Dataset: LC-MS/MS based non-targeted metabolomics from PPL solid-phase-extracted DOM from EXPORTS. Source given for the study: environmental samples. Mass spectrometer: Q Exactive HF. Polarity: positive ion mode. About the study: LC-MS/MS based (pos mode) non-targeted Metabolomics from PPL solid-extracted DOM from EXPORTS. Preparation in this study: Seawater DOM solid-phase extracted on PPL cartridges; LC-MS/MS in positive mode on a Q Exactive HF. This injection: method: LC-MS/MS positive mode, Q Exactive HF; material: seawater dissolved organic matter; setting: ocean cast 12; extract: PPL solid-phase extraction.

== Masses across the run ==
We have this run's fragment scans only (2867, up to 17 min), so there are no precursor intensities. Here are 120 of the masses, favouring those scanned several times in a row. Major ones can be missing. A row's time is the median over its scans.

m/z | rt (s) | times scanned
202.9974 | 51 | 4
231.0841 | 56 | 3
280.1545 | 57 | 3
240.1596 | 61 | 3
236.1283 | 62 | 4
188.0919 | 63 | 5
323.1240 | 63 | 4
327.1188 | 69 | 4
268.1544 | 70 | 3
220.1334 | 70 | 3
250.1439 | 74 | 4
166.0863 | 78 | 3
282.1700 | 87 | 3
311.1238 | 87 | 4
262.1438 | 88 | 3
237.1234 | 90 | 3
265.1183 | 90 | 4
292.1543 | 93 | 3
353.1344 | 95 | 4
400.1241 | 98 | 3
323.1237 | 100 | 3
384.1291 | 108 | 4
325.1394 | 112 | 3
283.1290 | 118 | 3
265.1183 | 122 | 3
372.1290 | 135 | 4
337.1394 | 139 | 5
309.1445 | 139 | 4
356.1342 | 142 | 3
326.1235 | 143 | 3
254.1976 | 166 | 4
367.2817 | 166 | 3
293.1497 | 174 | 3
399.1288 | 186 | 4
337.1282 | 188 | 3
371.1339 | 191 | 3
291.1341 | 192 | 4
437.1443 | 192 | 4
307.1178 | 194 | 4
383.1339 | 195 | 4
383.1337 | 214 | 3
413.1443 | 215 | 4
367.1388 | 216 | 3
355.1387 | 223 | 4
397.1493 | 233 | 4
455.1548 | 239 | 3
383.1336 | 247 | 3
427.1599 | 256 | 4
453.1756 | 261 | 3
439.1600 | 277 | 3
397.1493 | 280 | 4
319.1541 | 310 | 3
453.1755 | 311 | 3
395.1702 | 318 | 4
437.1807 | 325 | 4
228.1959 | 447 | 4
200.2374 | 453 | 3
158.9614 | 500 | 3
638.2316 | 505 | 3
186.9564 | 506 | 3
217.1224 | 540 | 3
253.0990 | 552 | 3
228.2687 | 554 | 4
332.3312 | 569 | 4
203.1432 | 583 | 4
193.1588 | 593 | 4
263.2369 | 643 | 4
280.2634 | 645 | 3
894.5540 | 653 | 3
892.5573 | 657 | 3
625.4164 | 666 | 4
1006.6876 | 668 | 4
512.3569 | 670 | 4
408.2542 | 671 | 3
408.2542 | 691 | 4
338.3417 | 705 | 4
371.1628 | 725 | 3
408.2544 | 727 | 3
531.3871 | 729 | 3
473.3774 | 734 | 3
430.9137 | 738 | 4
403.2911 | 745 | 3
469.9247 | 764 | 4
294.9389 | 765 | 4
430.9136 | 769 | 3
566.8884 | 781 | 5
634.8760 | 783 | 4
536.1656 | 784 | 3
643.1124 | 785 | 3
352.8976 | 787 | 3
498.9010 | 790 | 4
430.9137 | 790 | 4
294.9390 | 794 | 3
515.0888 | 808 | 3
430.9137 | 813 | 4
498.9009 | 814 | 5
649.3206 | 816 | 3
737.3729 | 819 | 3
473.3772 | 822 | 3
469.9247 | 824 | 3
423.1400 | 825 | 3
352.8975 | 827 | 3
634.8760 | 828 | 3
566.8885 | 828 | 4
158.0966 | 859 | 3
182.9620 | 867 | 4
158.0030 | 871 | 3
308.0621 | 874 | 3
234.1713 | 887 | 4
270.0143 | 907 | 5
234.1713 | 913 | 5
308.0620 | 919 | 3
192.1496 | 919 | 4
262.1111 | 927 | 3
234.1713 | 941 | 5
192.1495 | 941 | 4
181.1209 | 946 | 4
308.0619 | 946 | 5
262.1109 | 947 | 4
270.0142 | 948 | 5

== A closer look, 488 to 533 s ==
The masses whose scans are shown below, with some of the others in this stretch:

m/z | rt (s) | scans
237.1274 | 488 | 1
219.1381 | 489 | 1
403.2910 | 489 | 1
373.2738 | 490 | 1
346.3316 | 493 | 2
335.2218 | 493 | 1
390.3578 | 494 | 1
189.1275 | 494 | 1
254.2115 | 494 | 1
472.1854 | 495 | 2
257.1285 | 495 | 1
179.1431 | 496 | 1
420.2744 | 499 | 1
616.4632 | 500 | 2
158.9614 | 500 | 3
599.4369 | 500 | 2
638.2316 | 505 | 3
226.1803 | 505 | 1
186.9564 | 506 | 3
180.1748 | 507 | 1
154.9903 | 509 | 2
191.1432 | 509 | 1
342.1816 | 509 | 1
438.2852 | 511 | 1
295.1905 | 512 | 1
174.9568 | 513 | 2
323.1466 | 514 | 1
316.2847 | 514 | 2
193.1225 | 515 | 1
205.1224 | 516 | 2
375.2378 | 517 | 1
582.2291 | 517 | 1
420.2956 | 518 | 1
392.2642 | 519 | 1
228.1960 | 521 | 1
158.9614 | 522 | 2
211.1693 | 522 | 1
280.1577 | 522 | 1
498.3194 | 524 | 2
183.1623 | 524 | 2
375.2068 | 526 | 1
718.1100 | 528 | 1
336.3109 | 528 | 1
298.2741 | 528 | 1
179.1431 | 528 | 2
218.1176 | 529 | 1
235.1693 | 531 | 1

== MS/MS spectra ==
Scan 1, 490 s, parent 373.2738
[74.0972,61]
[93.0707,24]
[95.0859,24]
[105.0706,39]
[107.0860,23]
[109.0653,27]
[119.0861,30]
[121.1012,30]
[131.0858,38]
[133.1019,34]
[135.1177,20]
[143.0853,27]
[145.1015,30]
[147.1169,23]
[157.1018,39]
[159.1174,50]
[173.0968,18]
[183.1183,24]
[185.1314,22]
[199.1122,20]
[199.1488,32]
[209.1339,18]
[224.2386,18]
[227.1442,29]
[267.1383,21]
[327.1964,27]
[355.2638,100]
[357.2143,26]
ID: The ion is C24H37O3+.
Candidates, with the chance of each:
7alpha-hydroxy-3-oxo-5beta-cholan-24-oate, CC(CCC(=O)O)C1CCC2C3C(O)CC4CC(=O)CCC4(C)C3CCC12C as [M+H-H2O]+, p=12%
12-Ketolithocholic acid, CC(CCC(=O)O)C1CCC2C3CCC4CC(O)CCC4(C)C3CC(=O)C12C as [M+H-H2O]+, p=6%
COC(=O)CC(C)C1CCC2C3C(O)CC4CC(=O)CCC4(C)C3CCC12C as [M+H-H2O]+, p=6%
7-Ketoisodeoxycholic acid, CC(CCC(=O)O)C1CCC2C3C(=O)CC4CCCCC4(C)C3CC(O)C12C as [M+H-H2O]+, p=4%
CC(CCC=O)C1CCC2C3C(=O)CC4CC(=O)CCC4(C)C3CCC12C as [M+H]+, p=4%
something else, p=68%
Peak formulas, by exact mass:
m/z 93.0707 C7H9+
m/z 95.0859 C7H11+
m/z 105.0706 C8H9+
m/z 107.0860 C8H11+
m/z 109.0653 C7H9O+
m/z 119.0861 C9H11+
m/z 121.1012 C9H13+
m/z 131.0858 C10H11+
m/z 133.1019 C10H13+
m/z 135.1177 C10H15+
m/z 143.0853 C11H11+
m/z 145.1015 C11H13+
m/z 147.1169 C11H15+
m/z 157.1018 C12H13+
m/z 159.1174 C12H15+
m/z 173.0968 C12H13O+
m/z 183.1183 C14H15+ (loss of C10H22O3)
m/z 199.1122 C14H15O+ (loss of C10H22O2)
m/z 199.1488 C15H19+ (loss of C9H18O3)
m/z 227.1442 C16H19O+ (loss of C8H18O2)
m/z 355.2638 C24H35O2+ (loss of H2O)

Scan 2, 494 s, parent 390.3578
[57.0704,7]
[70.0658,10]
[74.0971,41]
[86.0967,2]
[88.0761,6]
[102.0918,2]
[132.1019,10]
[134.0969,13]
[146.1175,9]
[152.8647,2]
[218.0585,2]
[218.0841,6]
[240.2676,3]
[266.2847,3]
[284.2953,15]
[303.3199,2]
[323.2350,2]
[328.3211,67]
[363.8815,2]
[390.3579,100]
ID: The ion is C22H48NO4+.
Peak formulas, by exact mass:
m/z 57.0704 C4H9+
m/z 70.0658 C4H8N+
m/z 74.0971 C4H12N+
m/z 88.0761 C4H10NO+
m/z 132.1019 C6H14NO2+
m/z 134.0969 C9H12N+
m/z 146.1175 C7H16NO2+
m/z 284.2953 C18H38NO+ (loss of C4H10O3)
m/z 328.3211 C20H42NO2+ (loss of C2H6O2)
m/z 390.3579 precursor

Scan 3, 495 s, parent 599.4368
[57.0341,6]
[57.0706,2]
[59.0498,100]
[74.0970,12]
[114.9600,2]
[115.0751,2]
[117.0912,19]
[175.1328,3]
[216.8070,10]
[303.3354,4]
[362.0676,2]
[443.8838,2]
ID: [M+H]+, C30H62O11, CC(O)COC(C)COC(C)COC(C)COC(C)COC(C)COC(C)COC(C)COC(C)COC(C)CO, PPG (10) [level 2]. Class: Organooxygen compounds.
Peak formulas, by exact mass:
m/z 57.0341 C3H5O+
m/z 59.0498 C3H7O+
m/z 115.0751 C6H11O2+
m/z 117.0912 C6H13O2+
m/z 175.1328 C9H19O3+

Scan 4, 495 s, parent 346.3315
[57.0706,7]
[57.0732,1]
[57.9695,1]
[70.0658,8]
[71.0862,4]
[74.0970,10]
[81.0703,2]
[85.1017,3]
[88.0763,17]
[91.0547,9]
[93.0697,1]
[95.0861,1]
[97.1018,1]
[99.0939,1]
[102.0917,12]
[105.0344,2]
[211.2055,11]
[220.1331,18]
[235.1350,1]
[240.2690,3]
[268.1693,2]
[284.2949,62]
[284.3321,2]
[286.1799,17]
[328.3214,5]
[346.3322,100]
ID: The ion is C20H44NO3+.
Peak formulas, by exact mass:
m/z 57.0706 C4H9+
m/z 71.0862 C5H11+
m/z 85.1017 C6H13+
m/z 91.0547 C7H7+
m/z 240.2690 C16H34N+ (loss of C4H10O3)
m/z 284.2949 C18H38NO+ (loss of C2H6O2)
m/z 328.3214 C20H42NO2+ (loss of H2O)
m/z 346.3322 precursor

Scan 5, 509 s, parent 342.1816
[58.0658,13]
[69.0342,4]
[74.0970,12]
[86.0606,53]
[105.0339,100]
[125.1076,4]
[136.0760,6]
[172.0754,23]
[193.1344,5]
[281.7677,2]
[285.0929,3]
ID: Tentative formulas, best first: C19H24N3O3+ 0.81. Top candidate: [M+H]+ of C19H23N3O3. If C19H24N3O3+: peaks explained: 193.1344 C11H17N2O+, 172.0754 C11H10NO+, 136.0760 C8H10NO+, 105.0339 C7H5O+, 86.0606 C4H8NO+, 74.0970 C4H12N+, 69.0342 C4H5O+, 58.0658 C3H8N+. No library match.

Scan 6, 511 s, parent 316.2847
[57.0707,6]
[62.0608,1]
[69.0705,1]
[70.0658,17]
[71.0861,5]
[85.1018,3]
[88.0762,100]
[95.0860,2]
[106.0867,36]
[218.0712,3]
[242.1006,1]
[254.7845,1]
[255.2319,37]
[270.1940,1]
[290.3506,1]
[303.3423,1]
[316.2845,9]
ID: Ion C18H38NO3+, likely [M+H]+ of C18H37NO3; structure open. Class: Fatty Acyls.
Candidates for C18H37NO3 [M+H]+, with the chance of each:
N,N-bis(2-hydroxyethyl)tetradecanamide, CCCCCCCCCCCCCC(=O)N(CCO)CCO, p=59%
something else, p=41%
Peak formulas, by exact mass:
m/z 57.0707 C4H9+
m/z 70.0658 C4H8N+
m/z 71.0861 C5H11+
m/z 88.0762 C4H10NO+
m/z 106.0867 C4H12NO2+
m/z 255.2319 C16H31O2+ (loss of C2H7NO)
m/z 316.2845 precursor

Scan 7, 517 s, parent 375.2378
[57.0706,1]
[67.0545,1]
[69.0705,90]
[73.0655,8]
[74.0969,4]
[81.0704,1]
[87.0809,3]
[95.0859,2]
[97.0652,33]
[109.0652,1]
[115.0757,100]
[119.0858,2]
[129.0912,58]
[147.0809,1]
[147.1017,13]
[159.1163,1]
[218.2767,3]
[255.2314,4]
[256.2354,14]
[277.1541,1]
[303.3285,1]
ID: Best ion formula, uncertain: C19H35O7+.
Peak formulas, by exact mass:
m/z 69.0705 C5H9+
m/z 73.0655 C4H9O+
m/z 97.0652 C6H9O+
m/z 115.0757 C6H11O2+
m/z 129.0912 C7H13O2+
m/z 147.1017 C7H15O3+

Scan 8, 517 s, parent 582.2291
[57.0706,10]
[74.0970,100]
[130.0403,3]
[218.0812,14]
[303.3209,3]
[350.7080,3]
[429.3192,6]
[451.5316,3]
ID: By mass alone: 74.0970 C4H12N+. Tentative formulas, best first: C26H36N3O12+ 0.14. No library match.

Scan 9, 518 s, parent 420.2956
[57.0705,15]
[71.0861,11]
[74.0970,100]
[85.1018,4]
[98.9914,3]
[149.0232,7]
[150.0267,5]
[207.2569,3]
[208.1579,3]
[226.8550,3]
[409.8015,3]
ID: Tentative formulas, best first: C21H42NO7+ 0.70. If C21H42NO7+: peaks explained: 149.0232 C8H5O3+, 85.1018 C6H13+, 71.0861 C5H11+, 57.0705 C4H9+. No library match.

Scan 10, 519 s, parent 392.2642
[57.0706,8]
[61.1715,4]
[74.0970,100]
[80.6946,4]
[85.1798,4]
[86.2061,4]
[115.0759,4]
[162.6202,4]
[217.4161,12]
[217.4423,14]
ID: Best ion formula, uncertain: C19H38NO7+. This ion alone may not settle the call.
Peak formulas, by exact mass:
m/z 57.0706 C4H9+
m/z 74.0970 C4H12N+
m/z 115.0759 C6H11O2+

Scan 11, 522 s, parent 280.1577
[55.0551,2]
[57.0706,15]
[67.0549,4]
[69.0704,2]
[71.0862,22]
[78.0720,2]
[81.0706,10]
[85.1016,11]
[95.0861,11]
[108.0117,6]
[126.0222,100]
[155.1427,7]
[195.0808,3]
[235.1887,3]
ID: Ion C12H26NO4S+, likely [M+H]+ of C12H25NO4S; structure open. Class: Fatty Acyls.
Peak formulas, by exact mass:
m/z 57.0706 C4H9+
m/z 71.0862 C5H11+
m/z 81.0706 C6H9+
m/z 85.1016 C6H13+ (loss of C6H13NO4S)
m/z 95.0861 C7H11+
m/z 108.0117 C2H6NO2S+ (loss of C10H20O2)
m/z 126.0222 C2H8NO3S+ (loss of C10H18O)
m/z 155.1427 C10H19O+ (loss of C2H7NO3S)

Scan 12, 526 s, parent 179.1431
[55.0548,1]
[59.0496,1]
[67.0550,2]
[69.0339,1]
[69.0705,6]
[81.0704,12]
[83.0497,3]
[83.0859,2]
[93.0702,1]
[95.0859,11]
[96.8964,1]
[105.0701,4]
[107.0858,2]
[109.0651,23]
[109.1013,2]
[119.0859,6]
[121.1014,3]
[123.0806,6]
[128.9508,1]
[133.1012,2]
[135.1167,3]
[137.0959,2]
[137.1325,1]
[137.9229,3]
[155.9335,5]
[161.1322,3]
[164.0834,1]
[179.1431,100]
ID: Ion C12H19O+, likely [M+H]+ of C12H18O; structure open.
Peak formulas, by exact mass:
m/z 55.0548 C4H7+ (loss of C8H12O)
m/z 59.0496 C3H7O+ (loss of C9H12)
m/z 67.0550 C5H7+ (loss of C7H12O)
m/z 69.0339 C4H5O+ (loss of C8H14)
m/z 69.0705 C5H9+ (loss of C7H10O)
m/z 81.0704 C6H9+ (loss of C6H10O)
m/z 83.0497 C5H7O+ (loss of C7H12)
m/z 83.0859 C6H11+ (loss of C6H8O)
m/z 93.0702 C7H9+ (loss of C5H10O)
m/z 95.0859 C7H11+ (loss of C5H8O)
m/z 105.0701 C8H9+ (loss of C4H10O)
m/z 107.0858 C8H11+ (loss of C4H8O)
m/z 109.0651 C7H9O+ (loss of C5H10)
m/z 109.1013 C8H13+ (loss of C4H6O)
m/z 119.0859 C9H11+ (loss of C3H8O)
m/z 121.1014 C9H13+ (loss of C3H6O)
m/z 123.0806 C8H11O+ (loss of C4H8)
m/z 133.1012 C10H13+ (loss of C2H6O)
m/z 135.1167 C10H15+ (loss of C2H4O)
m/z 137.0959 C9H13O+ (loss of C3H6)
m/z 137.1325 C10H17+ (loss of C2H2O)
m/z 161.1322 C12H17+ (loss of H2O)
m/z 179.1431 precursor

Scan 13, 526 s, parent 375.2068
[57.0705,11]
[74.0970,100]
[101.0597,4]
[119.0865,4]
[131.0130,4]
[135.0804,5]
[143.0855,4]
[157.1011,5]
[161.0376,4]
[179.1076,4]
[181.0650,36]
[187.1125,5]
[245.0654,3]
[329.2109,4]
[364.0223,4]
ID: Tentative formulas, best first: C24H27N2O2+ 0.89. Top candidate: [M+H]+ of C24H26N2O2. If C24H27N2O2+: fragment formulas: 187.1125 C13H15O+, 181.0650 C13H9O+, 179.1076 C11H15O2+, 157.1011 C12H13+, 135.0804 C9H11O+, 101.0597 C5H9O2+, 74.0970 C4H12N+, 57.0705 C4H9+. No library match.

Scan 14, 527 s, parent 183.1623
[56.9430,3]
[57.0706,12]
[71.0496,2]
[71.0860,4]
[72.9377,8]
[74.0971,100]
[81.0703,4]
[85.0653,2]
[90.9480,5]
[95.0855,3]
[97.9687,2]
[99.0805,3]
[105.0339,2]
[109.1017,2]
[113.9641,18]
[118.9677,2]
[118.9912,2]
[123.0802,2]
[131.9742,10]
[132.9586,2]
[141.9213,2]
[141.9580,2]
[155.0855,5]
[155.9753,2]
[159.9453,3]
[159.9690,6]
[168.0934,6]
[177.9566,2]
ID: By mass alone: 74.0971 C4H12N+. No formula scored well. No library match.

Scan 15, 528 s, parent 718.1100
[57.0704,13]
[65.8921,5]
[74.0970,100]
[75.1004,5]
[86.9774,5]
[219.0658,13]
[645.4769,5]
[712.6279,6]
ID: Tentative formulas, best first: C27H28NO22+ 0.76. If C27H28NO22+: fragments: 219.0658 C12H11O4+, 74.0970 C4H12N+, 57.0704 C4H9+. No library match.

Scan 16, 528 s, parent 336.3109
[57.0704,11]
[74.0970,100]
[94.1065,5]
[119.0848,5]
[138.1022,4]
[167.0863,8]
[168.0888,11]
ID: By mass alone: 74.0970 C4H12N+, 57.0704 C4H9+. No formula scored well. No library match.

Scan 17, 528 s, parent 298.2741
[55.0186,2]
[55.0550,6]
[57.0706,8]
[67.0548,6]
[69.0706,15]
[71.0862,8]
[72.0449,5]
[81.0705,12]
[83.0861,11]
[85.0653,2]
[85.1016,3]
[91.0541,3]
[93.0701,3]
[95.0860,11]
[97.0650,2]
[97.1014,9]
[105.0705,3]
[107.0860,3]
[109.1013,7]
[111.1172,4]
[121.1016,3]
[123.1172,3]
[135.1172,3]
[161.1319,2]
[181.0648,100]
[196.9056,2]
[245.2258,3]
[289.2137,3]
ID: The ion is C18H36NO2+. Much of the strong signal is not assigned to this ion.

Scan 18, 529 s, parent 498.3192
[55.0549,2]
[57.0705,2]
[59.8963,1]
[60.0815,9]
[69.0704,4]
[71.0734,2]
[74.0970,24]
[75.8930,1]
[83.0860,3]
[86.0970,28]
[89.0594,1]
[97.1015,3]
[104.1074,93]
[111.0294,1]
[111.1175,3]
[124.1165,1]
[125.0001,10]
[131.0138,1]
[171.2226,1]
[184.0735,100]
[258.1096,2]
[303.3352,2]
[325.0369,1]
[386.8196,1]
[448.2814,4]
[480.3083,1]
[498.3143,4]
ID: A weak lead: LPC 15:0;O, C23H48NO8P, [M+H]+.
Peak formulas, by exact mass:
m/z 60.0815 C3H10N+
m/z 74.0970 C4H12N+
m/z 86.0970 C5H12N+
m/z 104.1074 C5H14NO+
m/z 125.0001 C2H6O4P+
m/z 184.0735 C5H15NO4P+

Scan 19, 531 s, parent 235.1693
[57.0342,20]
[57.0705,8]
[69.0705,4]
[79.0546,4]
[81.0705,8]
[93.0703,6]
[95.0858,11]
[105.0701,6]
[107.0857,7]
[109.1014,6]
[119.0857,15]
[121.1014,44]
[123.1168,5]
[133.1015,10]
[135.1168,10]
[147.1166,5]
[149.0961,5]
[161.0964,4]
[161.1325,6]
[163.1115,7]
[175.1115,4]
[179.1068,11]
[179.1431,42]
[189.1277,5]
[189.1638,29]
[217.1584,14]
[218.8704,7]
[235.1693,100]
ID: Ion C15H23O2+, likely [M+H]+ of C15H22O2; structure open.
Peak formulas, by exact mass:
m/z 57.0342 C3H5O+ (loss of C12H18O)
m/z 57.0705 C4H9+ (loss of C11H14O2)
m/z 69.0705 C5H9+ (loss of C10H14O2)
m/z 79.0546 C6H7+ (loss of C9H16O2)
m/z 81.0705 C6H9+ (loss of C9H14O2)
m/z 93.0703 C7H9+ (loss of C8H14O2)
m/z 95.0858 C7H11+ (loss of C8H12O2)
m/z 105.0701 C8H9+ (loss of C7H14O2)
m/z 107.0857 C8H11+ (loss of C7H12O2)
m/z 109.1014 C8H13+ (loss of C7H10O2)
m/z 119.0857 C9H11+ (loss of C6H12O2)
m/z 121.1014 C9H13+ (loss of C6H10O2)
m/z 123.1168 C9H15+ (loss of C6H8O2)
m/z 133.1015 C10H13+ (loss of C5H10O2)
m/z 135.1168 C10H15+ (loss of C5H8O2)
m/z 147.1166 C11H15+ (loss of C4H8O2)
m/z 149.0961 C10H13O+ (loss of C5H10O)
m/z 161.0964 C11H13O+ (loss of C4H10O)
m/z 161.1325 C12H17+ (loss of C3H6O2)
m/z 163.1115 C11H15O+ (loss of C4H8O)
m/z 175.1115 C12H15O+ (loss of C3H8O)
m/z 179.1068 C11H15O2+ (loss of C4H8)
m/z 179.1431 C12H19O+ (loss of C3H4O)
m/z 189.1277 C13H17O+ (loss of C2H6O)
m/z 189.1638 C14H21+ (loss of CH2O2)
m/z 217.1584 C15H21O+ (loss of H2O)
m/z 235.1693 precursor

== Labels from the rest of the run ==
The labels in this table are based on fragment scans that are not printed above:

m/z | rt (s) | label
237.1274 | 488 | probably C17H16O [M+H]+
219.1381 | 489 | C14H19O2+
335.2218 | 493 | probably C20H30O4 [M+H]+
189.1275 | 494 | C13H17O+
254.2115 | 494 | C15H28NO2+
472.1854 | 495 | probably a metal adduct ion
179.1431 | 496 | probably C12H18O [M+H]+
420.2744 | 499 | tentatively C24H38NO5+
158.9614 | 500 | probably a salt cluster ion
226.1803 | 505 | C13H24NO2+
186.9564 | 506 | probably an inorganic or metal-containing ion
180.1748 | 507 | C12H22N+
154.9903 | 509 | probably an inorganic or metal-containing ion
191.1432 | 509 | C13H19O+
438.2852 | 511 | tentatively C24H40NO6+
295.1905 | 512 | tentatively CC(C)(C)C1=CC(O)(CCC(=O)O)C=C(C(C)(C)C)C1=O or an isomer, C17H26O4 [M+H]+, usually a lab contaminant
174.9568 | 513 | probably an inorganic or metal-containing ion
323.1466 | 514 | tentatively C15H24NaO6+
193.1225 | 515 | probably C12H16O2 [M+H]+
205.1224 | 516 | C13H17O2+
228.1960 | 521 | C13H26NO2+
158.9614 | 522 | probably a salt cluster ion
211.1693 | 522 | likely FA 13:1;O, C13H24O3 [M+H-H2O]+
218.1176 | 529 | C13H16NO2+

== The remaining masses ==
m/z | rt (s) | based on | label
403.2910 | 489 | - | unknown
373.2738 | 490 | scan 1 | C24H37O3+
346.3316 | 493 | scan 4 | C20H44NO3+
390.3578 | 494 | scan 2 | C22H48NO4+
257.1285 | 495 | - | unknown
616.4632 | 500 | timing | probably [M+NH4]+ of the molecule that gives 599.4369 (putatively PPG (10)), usually a lab contaminant
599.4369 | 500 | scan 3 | putatively PPG (10), C30H62O11 [M+H]+, usually a lab contaminant
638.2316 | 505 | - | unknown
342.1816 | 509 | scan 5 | unknown
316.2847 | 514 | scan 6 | probably C18H37NO3 [M+H]+
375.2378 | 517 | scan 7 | tentatively C19H35O7+
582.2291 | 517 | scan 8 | unknown
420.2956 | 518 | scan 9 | unknown
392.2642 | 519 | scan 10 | tentatively C19H38NO7+
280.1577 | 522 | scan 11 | probably C12H25NO4S [M+H]+
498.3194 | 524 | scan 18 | tentatively LPC 15:0;O, C23H48NO8P [M+H]+
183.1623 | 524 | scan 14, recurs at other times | unknown (perhaps background, or a peak's tail)
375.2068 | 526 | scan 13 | unknown
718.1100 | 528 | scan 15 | unknown
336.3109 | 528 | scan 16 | unknown
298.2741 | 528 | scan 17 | probably C18H36NO2+ (the spectrum may be mixed)
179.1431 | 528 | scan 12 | probably C12H18O [M+H]+
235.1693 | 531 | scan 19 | probably C15H22O2 [M+H]+

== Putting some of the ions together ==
- At 500 s, 2 masses probably come from one molecule, putatively PPG (10) (C30H62O11), usually a lab contaminant: 599.4369 [M+H]+ and 616.4632 [M+NH4]+.